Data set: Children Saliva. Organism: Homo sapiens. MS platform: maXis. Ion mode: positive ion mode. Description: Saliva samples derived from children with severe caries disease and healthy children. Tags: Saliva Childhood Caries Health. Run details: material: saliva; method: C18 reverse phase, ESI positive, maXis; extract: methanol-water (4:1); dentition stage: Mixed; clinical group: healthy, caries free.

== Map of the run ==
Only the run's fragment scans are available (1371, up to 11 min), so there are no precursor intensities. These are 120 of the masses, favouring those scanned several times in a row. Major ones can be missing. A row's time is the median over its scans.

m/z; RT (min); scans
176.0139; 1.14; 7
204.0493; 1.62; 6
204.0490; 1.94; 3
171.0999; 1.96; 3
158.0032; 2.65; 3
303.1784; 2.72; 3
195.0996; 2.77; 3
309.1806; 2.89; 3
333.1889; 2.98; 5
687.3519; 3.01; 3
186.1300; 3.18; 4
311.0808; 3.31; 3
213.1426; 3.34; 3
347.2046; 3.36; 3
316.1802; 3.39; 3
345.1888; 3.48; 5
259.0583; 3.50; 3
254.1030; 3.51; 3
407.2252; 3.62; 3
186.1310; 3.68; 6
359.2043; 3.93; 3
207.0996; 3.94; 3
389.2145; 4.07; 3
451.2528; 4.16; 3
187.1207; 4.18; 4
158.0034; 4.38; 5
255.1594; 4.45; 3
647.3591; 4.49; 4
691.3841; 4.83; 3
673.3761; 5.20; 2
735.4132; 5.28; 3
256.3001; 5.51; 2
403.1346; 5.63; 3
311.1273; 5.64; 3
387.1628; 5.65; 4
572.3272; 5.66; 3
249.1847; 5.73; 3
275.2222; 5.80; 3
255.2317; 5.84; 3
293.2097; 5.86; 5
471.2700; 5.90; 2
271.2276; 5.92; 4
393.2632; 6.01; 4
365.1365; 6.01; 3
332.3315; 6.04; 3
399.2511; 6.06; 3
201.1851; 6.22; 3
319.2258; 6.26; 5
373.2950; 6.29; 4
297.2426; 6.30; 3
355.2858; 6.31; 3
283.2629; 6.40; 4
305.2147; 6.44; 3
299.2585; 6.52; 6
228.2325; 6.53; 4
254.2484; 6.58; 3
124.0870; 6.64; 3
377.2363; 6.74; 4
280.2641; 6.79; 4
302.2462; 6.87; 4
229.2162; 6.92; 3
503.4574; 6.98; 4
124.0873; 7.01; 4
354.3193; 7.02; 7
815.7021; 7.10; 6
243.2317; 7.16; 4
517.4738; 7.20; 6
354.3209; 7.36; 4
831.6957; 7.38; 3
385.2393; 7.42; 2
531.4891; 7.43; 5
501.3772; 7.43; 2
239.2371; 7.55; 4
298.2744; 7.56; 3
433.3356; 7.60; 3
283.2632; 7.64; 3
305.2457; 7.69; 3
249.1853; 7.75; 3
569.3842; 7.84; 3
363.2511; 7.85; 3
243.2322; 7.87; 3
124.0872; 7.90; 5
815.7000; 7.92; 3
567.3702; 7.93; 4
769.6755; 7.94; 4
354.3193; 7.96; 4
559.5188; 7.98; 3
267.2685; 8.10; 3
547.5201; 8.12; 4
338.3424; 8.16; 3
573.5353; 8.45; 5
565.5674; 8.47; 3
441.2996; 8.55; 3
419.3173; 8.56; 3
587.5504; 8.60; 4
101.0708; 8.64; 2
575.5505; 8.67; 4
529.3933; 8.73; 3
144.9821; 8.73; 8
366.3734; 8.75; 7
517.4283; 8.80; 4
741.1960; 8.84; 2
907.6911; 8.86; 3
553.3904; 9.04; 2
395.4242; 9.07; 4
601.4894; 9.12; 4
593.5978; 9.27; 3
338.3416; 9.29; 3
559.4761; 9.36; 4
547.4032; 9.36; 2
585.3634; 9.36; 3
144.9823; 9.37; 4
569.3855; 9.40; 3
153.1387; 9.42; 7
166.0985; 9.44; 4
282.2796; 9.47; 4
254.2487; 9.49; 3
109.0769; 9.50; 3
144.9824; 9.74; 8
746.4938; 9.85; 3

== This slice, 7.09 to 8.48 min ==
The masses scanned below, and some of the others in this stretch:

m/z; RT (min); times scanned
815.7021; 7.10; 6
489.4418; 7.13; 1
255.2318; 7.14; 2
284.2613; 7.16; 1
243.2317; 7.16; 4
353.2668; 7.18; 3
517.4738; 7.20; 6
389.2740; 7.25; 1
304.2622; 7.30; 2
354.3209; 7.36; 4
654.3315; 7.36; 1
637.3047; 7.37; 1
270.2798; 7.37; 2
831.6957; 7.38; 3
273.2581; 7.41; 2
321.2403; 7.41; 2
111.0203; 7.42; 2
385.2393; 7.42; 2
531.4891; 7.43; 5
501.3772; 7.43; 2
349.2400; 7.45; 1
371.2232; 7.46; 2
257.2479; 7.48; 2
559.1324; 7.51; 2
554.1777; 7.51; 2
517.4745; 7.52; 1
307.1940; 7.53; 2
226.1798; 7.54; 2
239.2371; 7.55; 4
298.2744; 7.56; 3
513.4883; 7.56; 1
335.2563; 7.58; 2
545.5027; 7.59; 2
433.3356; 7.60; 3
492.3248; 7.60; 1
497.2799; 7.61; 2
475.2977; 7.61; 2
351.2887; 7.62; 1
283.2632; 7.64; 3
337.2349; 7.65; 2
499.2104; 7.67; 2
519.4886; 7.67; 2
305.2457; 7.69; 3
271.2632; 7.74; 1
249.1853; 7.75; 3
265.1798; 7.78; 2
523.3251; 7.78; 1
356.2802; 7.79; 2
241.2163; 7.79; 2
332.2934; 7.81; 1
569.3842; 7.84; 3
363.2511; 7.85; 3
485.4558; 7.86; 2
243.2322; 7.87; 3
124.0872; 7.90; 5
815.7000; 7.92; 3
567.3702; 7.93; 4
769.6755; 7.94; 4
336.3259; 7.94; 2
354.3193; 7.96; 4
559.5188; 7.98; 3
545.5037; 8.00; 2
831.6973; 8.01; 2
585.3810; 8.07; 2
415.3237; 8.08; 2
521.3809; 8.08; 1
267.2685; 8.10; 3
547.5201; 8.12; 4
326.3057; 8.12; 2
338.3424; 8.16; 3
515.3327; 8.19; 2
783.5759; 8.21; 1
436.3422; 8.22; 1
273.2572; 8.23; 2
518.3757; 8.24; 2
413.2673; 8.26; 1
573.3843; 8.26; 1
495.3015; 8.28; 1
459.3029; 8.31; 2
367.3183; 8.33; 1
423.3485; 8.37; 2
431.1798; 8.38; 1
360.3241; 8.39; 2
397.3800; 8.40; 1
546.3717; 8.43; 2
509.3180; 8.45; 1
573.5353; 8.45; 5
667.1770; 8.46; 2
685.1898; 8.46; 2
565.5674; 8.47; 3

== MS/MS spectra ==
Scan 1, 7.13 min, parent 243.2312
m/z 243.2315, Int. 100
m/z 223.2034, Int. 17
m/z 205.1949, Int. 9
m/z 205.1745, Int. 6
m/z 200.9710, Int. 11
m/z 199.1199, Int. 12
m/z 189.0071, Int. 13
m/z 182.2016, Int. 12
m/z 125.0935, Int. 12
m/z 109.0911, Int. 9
Best ion formula, uncertain: C15H31O2+. A better scan would help confirm this.

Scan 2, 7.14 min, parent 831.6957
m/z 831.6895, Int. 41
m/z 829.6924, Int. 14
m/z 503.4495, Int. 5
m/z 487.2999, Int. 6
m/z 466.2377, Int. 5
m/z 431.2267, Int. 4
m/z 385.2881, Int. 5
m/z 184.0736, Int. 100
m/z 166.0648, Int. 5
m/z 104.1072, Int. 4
Likely formula C47H95N2O7P ([M+H]+, ion C47H96N2O7P+).
Annotated peaks:
- 831.6895 = C47H96N2O7P+ precursor
- 184.0736 = C5H15NO4P+
- 166.0648 = C12H8N+
- 104.1072 = C5H14NO+

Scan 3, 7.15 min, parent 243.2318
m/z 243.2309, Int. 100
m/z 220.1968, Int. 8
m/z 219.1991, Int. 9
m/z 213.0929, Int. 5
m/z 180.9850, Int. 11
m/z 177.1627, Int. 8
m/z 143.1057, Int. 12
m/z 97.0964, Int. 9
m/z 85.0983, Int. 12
Likely formula C15H30O2 ([M+H]+, ion C15H31O2+).

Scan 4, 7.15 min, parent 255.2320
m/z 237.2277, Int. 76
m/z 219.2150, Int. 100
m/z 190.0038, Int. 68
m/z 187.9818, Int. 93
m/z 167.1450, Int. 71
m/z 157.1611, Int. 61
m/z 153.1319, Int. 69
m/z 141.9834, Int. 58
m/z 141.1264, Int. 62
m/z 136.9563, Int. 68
Likely formula C16H30O2 ([M+H]+, ion C16H31O2+). Much of the strong signal is not assigned to this ion.

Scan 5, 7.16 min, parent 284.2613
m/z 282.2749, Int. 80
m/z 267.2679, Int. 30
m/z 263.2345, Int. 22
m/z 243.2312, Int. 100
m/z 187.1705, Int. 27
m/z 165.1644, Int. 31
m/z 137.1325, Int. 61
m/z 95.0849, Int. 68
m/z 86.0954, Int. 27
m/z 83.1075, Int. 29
No confident formula. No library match.

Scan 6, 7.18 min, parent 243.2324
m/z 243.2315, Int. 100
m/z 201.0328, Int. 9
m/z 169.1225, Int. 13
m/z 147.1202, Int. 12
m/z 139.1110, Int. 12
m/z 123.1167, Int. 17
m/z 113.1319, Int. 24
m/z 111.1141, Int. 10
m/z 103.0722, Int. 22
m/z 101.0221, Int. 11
Likely formula C15H30O2 ([M+H]+, ion C15H31O2+).

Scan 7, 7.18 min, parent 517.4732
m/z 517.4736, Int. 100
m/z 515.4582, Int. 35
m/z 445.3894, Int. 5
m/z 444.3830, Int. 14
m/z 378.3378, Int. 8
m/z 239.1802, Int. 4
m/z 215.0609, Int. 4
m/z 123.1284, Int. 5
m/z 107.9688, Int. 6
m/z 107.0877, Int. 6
Tentative formulas, best first: C33H61N2O2+ 0.34. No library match.

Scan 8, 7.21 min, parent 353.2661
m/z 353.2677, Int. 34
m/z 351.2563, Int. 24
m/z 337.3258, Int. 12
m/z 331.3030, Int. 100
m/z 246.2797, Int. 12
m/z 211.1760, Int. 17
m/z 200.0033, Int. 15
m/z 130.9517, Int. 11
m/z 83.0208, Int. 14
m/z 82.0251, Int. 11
The ion is C19H38NaO4+. Another ion of the same compound would help confirm this. Much of the strong signal is not assigned to this ion.

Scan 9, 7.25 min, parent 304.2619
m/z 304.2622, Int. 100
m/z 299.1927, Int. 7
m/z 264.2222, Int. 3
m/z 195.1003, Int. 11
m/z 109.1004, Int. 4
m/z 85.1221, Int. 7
The ion is C18H35NNaO+. Another ion of the same compound would help confirm this.

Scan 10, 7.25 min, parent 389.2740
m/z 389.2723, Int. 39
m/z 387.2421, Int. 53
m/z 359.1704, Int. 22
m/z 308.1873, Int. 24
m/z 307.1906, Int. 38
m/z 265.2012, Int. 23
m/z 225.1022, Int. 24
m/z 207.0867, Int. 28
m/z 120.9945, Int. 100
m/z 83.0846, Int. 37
Fragments with one fitting formula: 83.0846 C6H11+. No confident formula. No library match.

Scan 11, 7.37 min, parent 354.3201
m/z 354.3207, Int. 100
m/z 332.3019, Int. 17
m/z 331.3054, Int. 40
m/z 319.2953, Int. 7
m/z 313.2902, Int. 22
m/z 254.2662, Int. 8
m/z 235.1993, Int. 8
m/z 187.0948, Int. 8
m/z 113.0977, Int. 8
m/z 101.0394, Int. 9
Fragments with one fitting formula: 101.0394 C8H5+. No confident formula. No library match.

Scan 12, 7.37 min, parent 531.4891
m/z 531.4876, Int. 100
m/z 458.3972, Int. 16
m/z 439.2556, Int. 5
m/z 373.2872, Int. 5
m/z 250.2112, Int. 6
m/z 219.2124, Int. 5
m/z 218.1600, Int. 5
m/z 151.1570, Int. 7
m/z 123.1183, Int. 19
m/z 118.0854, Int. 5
Fragments with one fitting formula: 118.0854 C5H12NO2+. No confident formula. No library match.

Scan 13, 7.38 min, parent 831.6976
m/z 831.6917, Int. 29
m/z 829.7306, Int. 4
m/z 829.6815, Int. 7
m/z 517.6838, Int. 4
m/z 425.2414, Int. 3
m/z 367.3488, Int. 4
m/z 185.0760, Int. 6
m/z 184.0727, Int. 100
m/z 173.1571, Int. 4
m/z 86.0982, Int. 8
Likely formula C47H95N2O7P ([M+H]+, ion C47H96N2O7P+).
Annotated peaks:
- 831.6917 = C47H96N2O7P+ precursor
- 184.0727 = C5H15NO4P+

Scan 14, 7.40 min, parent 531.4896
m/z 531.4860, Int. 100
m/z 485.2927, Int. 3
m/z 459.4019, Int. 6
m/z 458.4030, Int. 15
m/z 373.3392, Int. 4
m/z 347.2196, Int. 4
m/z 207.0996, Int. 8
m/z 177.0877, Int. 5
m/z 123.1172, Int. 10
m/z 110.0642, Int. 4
Best ion formula, uncertain: C34H63N2O2+. A better scan would help confirm this.

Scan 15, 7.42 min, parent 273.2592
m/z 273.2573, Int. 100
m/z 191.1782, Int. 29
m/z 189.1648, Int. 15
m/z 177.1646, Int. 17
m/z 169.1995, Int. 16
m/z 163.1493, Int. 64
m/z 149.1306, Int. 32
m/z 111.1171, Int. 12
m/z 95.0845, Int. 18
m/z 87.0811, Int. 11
The ion is C20H33+.

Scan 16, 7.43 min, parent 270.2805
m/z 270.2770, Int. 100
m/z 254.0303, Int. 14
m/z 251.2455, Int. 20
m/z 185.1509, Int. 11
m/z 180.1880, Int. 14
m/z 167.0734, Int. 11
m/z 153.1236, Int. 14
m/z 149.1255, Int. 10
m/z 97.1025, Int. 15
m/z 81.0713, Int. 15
Best ion formula, uncertain: C17H36NO+. A better scan would help confirm this.

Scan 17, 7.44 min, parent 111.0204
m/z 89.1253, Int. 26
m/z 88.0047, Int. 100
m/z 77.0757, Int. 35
Best ion formula, uncertain: C2H8O3P+. A better scan would help confirm this.

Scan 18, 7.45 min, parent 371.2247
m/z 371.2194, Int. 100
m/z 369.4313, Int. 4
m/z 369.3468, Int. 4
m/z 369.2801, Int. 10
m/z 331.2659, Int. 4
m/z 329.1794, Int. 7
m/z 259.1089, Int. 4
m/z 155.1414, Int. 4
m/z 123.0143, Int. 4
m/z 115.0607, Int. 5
Best ion formula, uncertain: C23H31O4+. A better scan would help confirm this.

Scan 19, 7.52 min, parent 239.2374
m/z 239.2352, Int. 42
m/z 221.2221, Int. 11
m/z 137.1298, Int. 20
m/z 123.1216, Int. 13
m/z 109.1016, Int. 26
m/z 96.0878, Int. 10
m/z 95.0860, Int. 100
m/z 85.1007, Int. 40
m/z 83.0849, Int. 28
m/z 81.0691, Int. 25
Likely formula C16H32O2 ([M+H-H2O]+, ion C16H31O+). Likely class: Fatty Acyls. A better scan would help confirm this.
Ranked candidates for C16H32O2 [M+H-H2O]+:
- Palmitic acid, CCCCCCCCCCCCCCCC(=O)O (0.42)
- 2,3-dimethyltetradecanoic acid, CCCCCCCCCCCC(C)C(C)C(=O)O (0.03)
- other (0.55)
Annotated peaks:
- 239.2352 = C16H31O+ precursor
- 109.1016 = C8H13+
- 95.0860 = C7H11+
- 85.1007 = C6H13+
- 83.0849 = C6H11+
- 81.0691 = C6H9+

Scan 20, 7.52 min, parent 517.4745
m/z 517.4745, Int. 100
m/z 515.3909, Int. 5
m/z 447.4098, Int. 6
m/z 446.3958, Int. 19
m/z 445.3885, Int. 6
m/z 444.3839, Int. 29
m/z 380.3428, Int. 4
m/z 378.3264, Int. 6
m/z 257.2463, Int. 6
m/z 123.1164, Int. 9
Fragments with one fitting formula: 123.1164 C9H15+. Tentative formulas, best first: C33H61N2O2+ 0.49. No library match.

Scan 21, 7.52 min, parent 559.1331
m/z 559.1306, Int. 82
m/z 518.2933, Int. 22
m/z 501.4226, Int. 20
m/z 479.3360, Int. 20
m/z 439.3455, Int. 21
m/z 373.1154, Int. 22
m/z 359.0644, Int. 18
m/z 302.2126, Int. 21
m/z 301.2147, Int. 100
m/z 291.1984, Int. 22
No confident formula. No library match.

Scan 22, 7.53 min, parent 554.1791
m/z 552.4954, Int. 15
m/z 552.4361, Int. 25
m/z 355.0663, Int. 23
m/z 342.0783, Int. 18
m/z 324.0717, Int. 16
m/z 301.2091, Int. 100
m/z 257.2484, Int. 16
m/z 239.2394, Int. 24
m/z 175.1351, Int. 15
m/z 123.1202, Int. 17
Likely siloxane background ion. A better scan would help confirm this.

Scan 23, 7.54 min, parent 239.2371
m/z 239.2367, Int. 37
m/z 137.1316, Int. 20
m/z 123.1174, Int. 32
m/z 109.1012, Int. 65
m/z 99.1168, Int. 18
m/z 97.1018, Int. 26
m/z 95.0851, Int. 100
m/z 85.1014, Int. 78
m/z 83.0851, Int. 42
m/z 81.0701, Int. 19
The ion is C16H31O+. Likely class: Fatty Acyls.
Annotated peaks:
- 239.2367 = C16H31O+ precursor
- 137.1316 = C10H17+
- 123.1174 = C9H15+
- 109.1012 = C8H13+
- 99.1168 = C7H15+
- 97.1018 = C7H13+
- 95.0851 = C7H11+
- 85.1014 = C6H13+
- 83.0851 = C6H11+
- 81.0701 = C6H9+

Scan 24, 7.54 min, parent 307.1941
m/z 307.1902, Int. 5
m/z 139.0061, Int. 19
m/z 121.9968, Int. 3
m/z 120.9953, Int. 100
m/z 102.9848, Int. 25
Likely formula C15H30O4S ([M+H]+, ion C15H31O4S+).
Annotated peaks:
- 307.1902 = C15H31O4S+ precursor
- 139.0061 = C3H7O4S+
- 120.9953 = C3H5O3S+
- 102.9848 = C3H3O2S+

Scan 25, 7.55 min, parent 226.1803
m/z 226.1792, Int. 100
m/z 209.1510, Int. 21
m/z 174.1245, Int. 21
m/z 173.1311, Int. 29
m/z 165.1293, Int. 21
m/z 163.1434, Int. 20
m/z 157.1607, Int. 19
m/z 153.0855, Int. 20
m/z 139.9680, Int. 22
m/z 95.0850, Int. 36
Best ion formula, uncertain: C13H24NO2+.

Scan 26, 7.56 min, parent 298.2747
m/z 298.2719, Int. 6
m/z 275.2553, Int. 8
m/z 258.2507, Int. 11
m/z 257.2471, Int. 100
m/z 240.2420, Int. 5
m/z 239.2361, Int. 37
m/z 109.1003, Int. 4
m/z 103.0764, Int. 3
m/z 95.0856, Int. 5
The ion is C18H36NO2+. A better scan would help confirm this.
Annotated peaks:
- 298.2719 = C18H36NO2+ precursor
- 257.2471 = C16H33O2+ (C2H3N lost)
- 239.2361 = C16H31O+ (C2H5NO lost)
- 109.1003 = C8H13+
- 95.0856 = C7H11+

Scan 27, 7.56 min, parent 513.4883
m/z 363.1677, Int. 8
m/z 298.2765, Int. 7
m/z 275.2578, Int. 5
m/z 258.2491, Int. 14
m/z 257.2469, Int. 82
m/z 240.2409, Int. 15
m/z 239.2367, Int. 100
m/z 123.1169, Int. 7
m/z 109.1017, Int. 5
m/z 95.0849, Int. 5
Comes out with scan 19, and the two masses fit one molecule, C16H32O2, as [M+H-H2O]+ there and [2M+H]+ here. That would make the ion C32H65O4+.
Annotated peaks:
- 275.2578 = C16H35O3+
- 257.2469 = C16H33O2+
- 239.2367 = C16H31O+
- 123.1169 = C9H15+
- 109.1017 = C8H13+
- 95.0849 = C7H11+

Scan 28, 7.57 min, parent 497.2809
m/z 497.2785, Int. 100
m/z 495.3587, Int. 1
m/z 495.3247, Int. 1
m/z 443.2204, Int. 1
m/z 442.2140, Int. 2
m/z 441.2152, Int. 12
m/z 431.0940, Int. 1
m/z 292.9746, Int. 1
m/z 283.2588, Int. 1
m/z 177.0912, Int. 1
Tentatively bis(2,4-ditert-butylphenyl) hydrogen phosphate, CC(C)(C)c1ccc(OP(=O)(O)Oc2ccc(C(C)(C)C)cc2C(C)(C)C)c(C(C)(C)C)c1 (C28H43O4P, [M+Na]+). Likely class: Organic phosphoric acids and derivatives. Another ion of the same compound would help confirm this.
Annotated peaks:
- 497.2785 = C28H43NaO4P+ precursor
- 441.2152 = C24H35NaO4P+ (C4H8 lost)

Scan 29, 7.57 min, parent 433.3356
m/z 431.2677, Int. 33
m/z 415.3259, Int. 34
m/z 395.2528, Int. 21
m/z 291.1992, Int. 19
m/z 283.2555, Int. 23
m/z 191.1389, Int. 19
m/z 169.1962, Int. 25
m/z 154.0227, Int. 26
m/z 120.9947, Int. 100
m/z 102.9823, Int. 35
Mass differences fit H2O to 415.3259. No confident formula. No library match.

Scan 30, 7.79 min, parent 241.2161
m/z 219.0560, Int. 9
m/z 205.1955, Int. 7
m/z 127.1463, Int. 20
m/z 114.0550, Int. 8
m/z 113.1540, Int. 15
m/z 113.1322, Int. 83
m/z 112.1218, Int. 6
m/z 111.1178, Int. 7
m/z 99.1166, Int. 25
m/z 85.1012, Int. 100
The ion is C15H29O2+.
Annotated peaks:
- 205.1955 = C15H25+ (2 H2O lost)
- 113.1322 = C8H17+
- 111.1178 = C8H15+
- 99.1166 = C7H15+
- 85.1012 = C6H13+

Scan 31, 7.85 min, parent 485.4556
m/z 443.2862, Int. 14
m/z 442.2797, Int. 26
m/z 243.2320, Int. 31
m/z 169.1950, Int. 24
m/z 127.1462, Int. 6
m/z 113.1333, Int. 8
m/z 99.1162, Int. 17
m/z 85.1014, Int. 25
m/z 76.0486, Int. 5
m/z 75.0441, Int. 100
The ion is C30H61O4+.
Ranked candidates for C15H30O2 [2M+H]+:
- Dodecyl propionate, CCCCCCCCCCCCOC(=O)CC (0.23)
- 2,5,7,7-tetramethyloctyl propanoate, CCC(=O)OCC(C)CCC(C)CC(C)(C)C (0.06)
- CCCCCC(CCCCC)COC(=O)CC (in silico) (0.03)
- 2-butyloctyl propanoate, CCCCCCC(CCCC)COC(=O)CC (in silico) (0.03)
- other (0.65)
Annotated peaks:
- 243.2320 = C15H31O2+
- 169.1950 = C12H25+
- 113.1333 = C8H17+
- 99.1162 = C7H15+
- 85.1014 = C6H13+
- 75.0441 = C3H7O2+

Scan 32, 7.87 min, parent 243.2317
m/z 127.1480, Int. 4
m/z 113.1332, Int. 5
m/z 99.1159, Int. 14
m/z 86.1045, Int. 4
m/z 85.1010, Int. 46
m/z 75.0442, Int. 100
The ion is C15H31O2+.
Ranked candidates for C15H30O2 [M+H]+:
- Dodecyl propionate, CCCCCCCCCCCCOC(=O)CC (0.29)
- other (0.71)
Annotated peaks:
- 113.1332 = C8H17+
- 99.1159 = C7H15+
- 85.1010 = C6H13+
- 75.0442 = C3H7O2+

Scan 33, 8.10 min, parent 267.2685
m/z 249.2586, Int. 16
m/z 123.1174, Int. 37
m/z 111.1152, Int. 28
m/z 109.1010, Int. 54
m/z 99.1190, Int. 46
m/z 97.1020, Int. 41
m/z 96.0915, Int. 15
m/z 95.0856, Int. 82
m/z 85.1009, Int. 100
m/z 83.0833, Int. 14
The ion is C18H35O+.
Annotated peaks:
- 249.2586 = C18H33+ (H2O lost)
- 123.1174 = C9H15+
- 109.1010 = C8H13+
- 97.1020 = C7H13+
- 95.0856 = C7H11+
- 85.1009 = C6H13+

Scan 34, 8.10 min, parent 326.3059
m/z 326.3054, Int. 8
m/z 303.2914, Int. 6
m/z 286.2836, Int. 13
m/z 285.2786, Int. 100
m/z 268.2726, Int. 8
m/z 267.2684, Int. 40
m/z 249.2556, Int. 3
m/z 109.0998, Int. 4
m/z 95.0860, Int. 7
The ion is C20H40NO2+.
Annotated peaks:
- 326.3054 = C20H40NO2+ precursor
- 285.2786 = C18H37O2+ (C2H3N lost)
- 267.2684 = C18H35O+ (C2H5NO lost)
- 95.0860 = C7H11+

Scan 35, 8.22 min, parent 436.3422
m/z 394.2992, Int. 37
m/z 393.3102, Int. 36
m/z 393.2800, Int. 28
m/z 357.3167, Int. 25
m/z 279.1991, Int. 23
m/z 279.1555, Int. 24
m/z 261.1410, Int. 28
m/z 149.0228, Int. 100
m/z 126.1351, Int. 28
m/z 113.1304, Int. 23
Best ion formula, uncertain: C26H46NO4+. A better scan would help confirm this. Much of the strong signal is not assigned to this ion.

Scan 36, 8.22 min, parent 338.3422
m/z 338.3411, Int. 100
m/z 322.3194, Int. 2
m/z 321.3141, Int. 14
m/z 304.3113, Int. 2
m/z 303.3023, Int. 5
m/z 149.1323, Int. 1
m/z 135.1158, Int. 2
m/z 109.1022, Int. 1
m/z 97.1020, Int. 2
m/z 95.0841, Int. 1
The ion is C22H44NO+.
Annotated peaks:
- 338.3411 = C22H44NO+ precursor
- 321.3141 = C22H41O+ (NH3 lost)
- 303.3023 = C22H39+ (H2O + NH3 lost)
- 149.1323 = C11H17+
- 135.1158 = C10H15+
- 109.1022 = C8H13+
- 97.1020 = C7H13+

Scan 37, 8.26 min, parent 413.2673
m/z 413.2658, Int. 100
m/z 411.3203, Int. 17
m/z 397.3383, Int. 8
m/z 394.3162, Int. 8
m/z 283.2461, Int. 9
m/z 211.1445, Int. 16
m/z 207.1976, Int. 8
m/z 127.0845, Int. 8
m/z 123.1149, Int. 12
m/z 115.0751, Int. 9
The ion is C24H38NaO4+. A better scan would help confirm this.

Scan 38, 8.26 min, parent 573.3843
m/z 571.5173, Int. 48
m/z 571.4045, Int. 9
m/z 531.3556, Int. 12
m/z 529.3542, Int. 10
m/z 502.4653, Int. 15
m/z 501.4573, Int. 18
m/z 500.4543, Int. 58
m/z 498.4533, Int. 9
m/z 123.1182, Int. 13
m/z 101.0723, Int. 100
No confident formula. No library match.

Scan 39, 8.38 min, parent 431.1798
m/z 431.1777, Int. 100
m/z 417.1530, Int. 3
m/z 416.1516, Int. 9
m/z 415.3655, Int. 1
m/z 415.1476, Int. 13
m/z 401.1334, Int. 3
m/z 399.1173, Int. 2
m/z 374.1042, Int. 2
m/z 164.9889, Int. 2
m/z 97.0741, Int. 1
Best ion formula, uncertain: C26H27N2O2S+. A better scan would help confirm this.

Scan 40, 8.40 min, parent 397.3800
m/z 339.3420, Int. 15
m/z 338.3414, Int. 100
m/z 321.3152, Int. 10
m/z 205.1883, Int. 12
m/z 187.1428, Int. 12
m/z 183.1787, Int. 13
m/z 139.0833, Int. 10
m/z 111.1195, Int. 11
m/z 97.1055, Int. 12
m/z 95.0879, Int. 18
Best ion formula, uncertain: C24H49N2O2+.
Annotated peaks:
- 338.3414 = C22H44NO+ (C2H5NO lost)
- 321.3152 = C22H41O+ (C2H8N2O lost)
- 187.1428 = C9H19N2O2+

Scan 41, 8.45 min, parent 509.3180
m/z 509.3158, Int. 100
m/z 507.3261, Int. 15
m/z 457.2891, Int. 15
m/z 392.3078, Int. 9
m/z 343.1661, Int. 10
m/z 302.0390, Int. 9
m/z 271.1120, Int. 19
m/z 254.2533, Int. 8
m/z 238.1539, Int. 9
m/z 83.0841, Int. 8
Best ion formula, uncertain: C30H47NaO3P+. Another ion of the same compound would help confirm this.

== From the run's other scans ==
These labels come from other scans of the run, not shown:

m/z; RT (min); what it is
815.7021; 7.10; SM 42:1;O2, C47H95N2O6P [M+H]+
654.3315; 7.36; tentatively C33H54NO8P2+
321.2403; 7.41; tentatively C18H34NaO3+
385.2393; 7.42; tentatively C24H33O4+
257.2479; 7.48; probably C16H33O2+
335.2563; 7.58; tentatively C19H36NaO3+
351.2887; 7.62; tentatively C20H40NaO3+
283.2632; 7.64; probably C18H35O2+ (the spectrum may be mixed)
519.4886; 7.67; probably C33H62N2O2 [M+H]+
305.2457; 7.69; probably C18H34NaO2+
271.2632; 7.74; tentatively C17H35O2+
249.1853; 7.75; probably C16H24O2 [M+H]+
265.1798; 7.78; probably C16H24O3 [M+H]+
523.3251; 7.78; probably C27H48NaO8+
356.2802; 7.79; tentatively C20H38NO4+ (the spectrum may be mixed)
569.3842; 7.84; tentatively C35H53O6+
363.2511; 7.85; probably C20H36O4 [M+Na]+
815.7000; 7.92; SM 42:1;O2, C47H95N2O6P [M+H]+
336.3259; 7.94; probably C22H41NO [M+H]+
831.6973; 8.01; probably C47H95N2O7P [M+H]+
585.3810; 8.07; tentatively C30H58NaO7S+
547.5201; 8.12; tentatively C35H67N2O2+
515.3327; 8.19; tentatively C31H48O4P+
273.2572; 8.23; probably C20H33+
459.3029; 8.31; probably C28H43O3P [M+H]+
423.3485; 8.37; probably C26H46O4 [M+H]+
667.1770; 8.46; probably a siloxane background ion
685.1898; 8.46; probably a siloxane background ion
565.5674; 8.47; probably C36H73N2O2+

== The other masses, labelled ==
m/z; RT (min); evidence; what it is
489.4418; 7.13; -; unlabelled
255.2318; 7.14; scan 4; probably C16H30O2 [M+H]+ (the spectrum may be mixed)
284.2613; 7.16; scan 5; unlabelled
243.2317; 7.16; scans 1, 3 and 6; probably C15H30O2 [M+H]+
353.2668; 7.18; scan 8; probably C19H38NaO4+ (the spectrum may be mixed)
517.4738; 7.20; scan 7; unlabelled
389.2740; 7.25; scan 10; unlabelled
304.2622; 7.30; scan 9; probably C18H35NNaO+
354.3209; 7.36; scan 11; unlabelled
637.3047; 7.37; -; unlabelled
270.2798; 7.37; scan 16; tentatively C17H36NO+
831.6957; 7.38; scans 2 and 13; probably C47H95N2O7P [M+H]+
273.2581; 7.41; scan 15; probably C20H33+
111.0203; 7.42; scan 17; tentatively C2H8O3P+
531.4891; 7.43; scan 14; tentatively C34H63N2O2+
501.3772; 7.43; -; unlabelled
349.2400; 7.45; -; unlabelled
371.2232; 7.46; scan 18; tentatively C23H31O4+
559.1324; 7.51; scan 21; unlabelled
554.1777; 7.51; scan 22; probably a siloxane background ion
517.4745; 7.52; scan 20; unlabelled
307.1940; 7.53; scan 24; probably C15H30O4S [M+H]+
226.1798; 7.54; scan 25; tentatively C13H24NO2+
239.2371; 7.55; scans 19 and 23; probably C16H32O2 [M+H-H2O]+
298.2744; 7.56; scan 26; probably C18H36NO2+
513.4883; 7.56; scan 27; C32H65O4+
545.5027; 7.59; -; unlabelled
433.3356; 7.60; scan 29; unlabelled
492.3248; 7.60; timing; probably [M+NH4]+ of the molecule that gives 497.2799 (C28H43O4P), usually a lab contaminant
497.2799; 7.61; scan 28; tentatively bis(2,4-ditert-butylphenyl) hydrogen phosphate, C28H43O4P [M+Na]+, usually a lab contaminant
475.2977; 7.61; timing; probably [M+H]+ of the molecule that gives 497.2799 (C28H43O4P), usually a lab contaminant
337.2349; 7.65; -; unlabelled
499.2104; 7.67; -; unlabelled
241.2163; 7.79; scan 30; C15H29O2+
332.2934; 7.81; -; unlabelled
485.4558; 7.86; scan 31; C30H61O4+
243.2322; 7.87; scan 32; C15H31O2+
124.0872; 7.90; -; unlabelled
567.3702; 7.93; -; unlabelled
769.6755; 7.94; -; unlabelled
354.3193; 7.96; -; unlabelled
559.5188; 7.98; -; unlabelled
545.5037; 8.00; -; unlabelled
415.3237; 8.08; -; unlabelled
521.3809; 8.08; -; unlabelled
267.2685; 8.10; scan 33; C18H35O+
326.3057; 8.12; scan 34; C20H40NO2+
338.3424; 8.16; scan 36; C22H44NO+
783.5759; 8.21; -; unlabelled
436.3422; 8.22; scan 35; tentatively C26H46NO4+ (the spectrum may be mixed)
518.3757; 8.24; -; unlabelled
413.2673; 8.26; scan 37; probably C24H38NaO4+
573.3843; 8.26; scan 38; unlabelled
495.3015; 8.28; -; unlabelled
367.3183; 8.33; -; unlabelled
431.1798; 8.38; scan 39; tentatively C26H27N2O2S+
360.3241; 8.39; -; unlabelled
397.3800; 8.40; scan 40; tentatively C24H49N2O2+
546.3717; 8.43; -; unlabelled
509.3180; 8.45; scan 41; tentatively C30H47NaO3P+
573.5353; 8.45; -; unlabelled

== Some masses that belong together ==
- At 7.61 min, 3 masses probably come from one molecule, tentatively bis(2,4-ditert-butylphenyl) hydrogen phosphate (C28H43O4P), usually a lab contaminant: 497.2799 [M+Na]+, 475.2977 [M+H]+ and 492.3248 [M+NH4]+.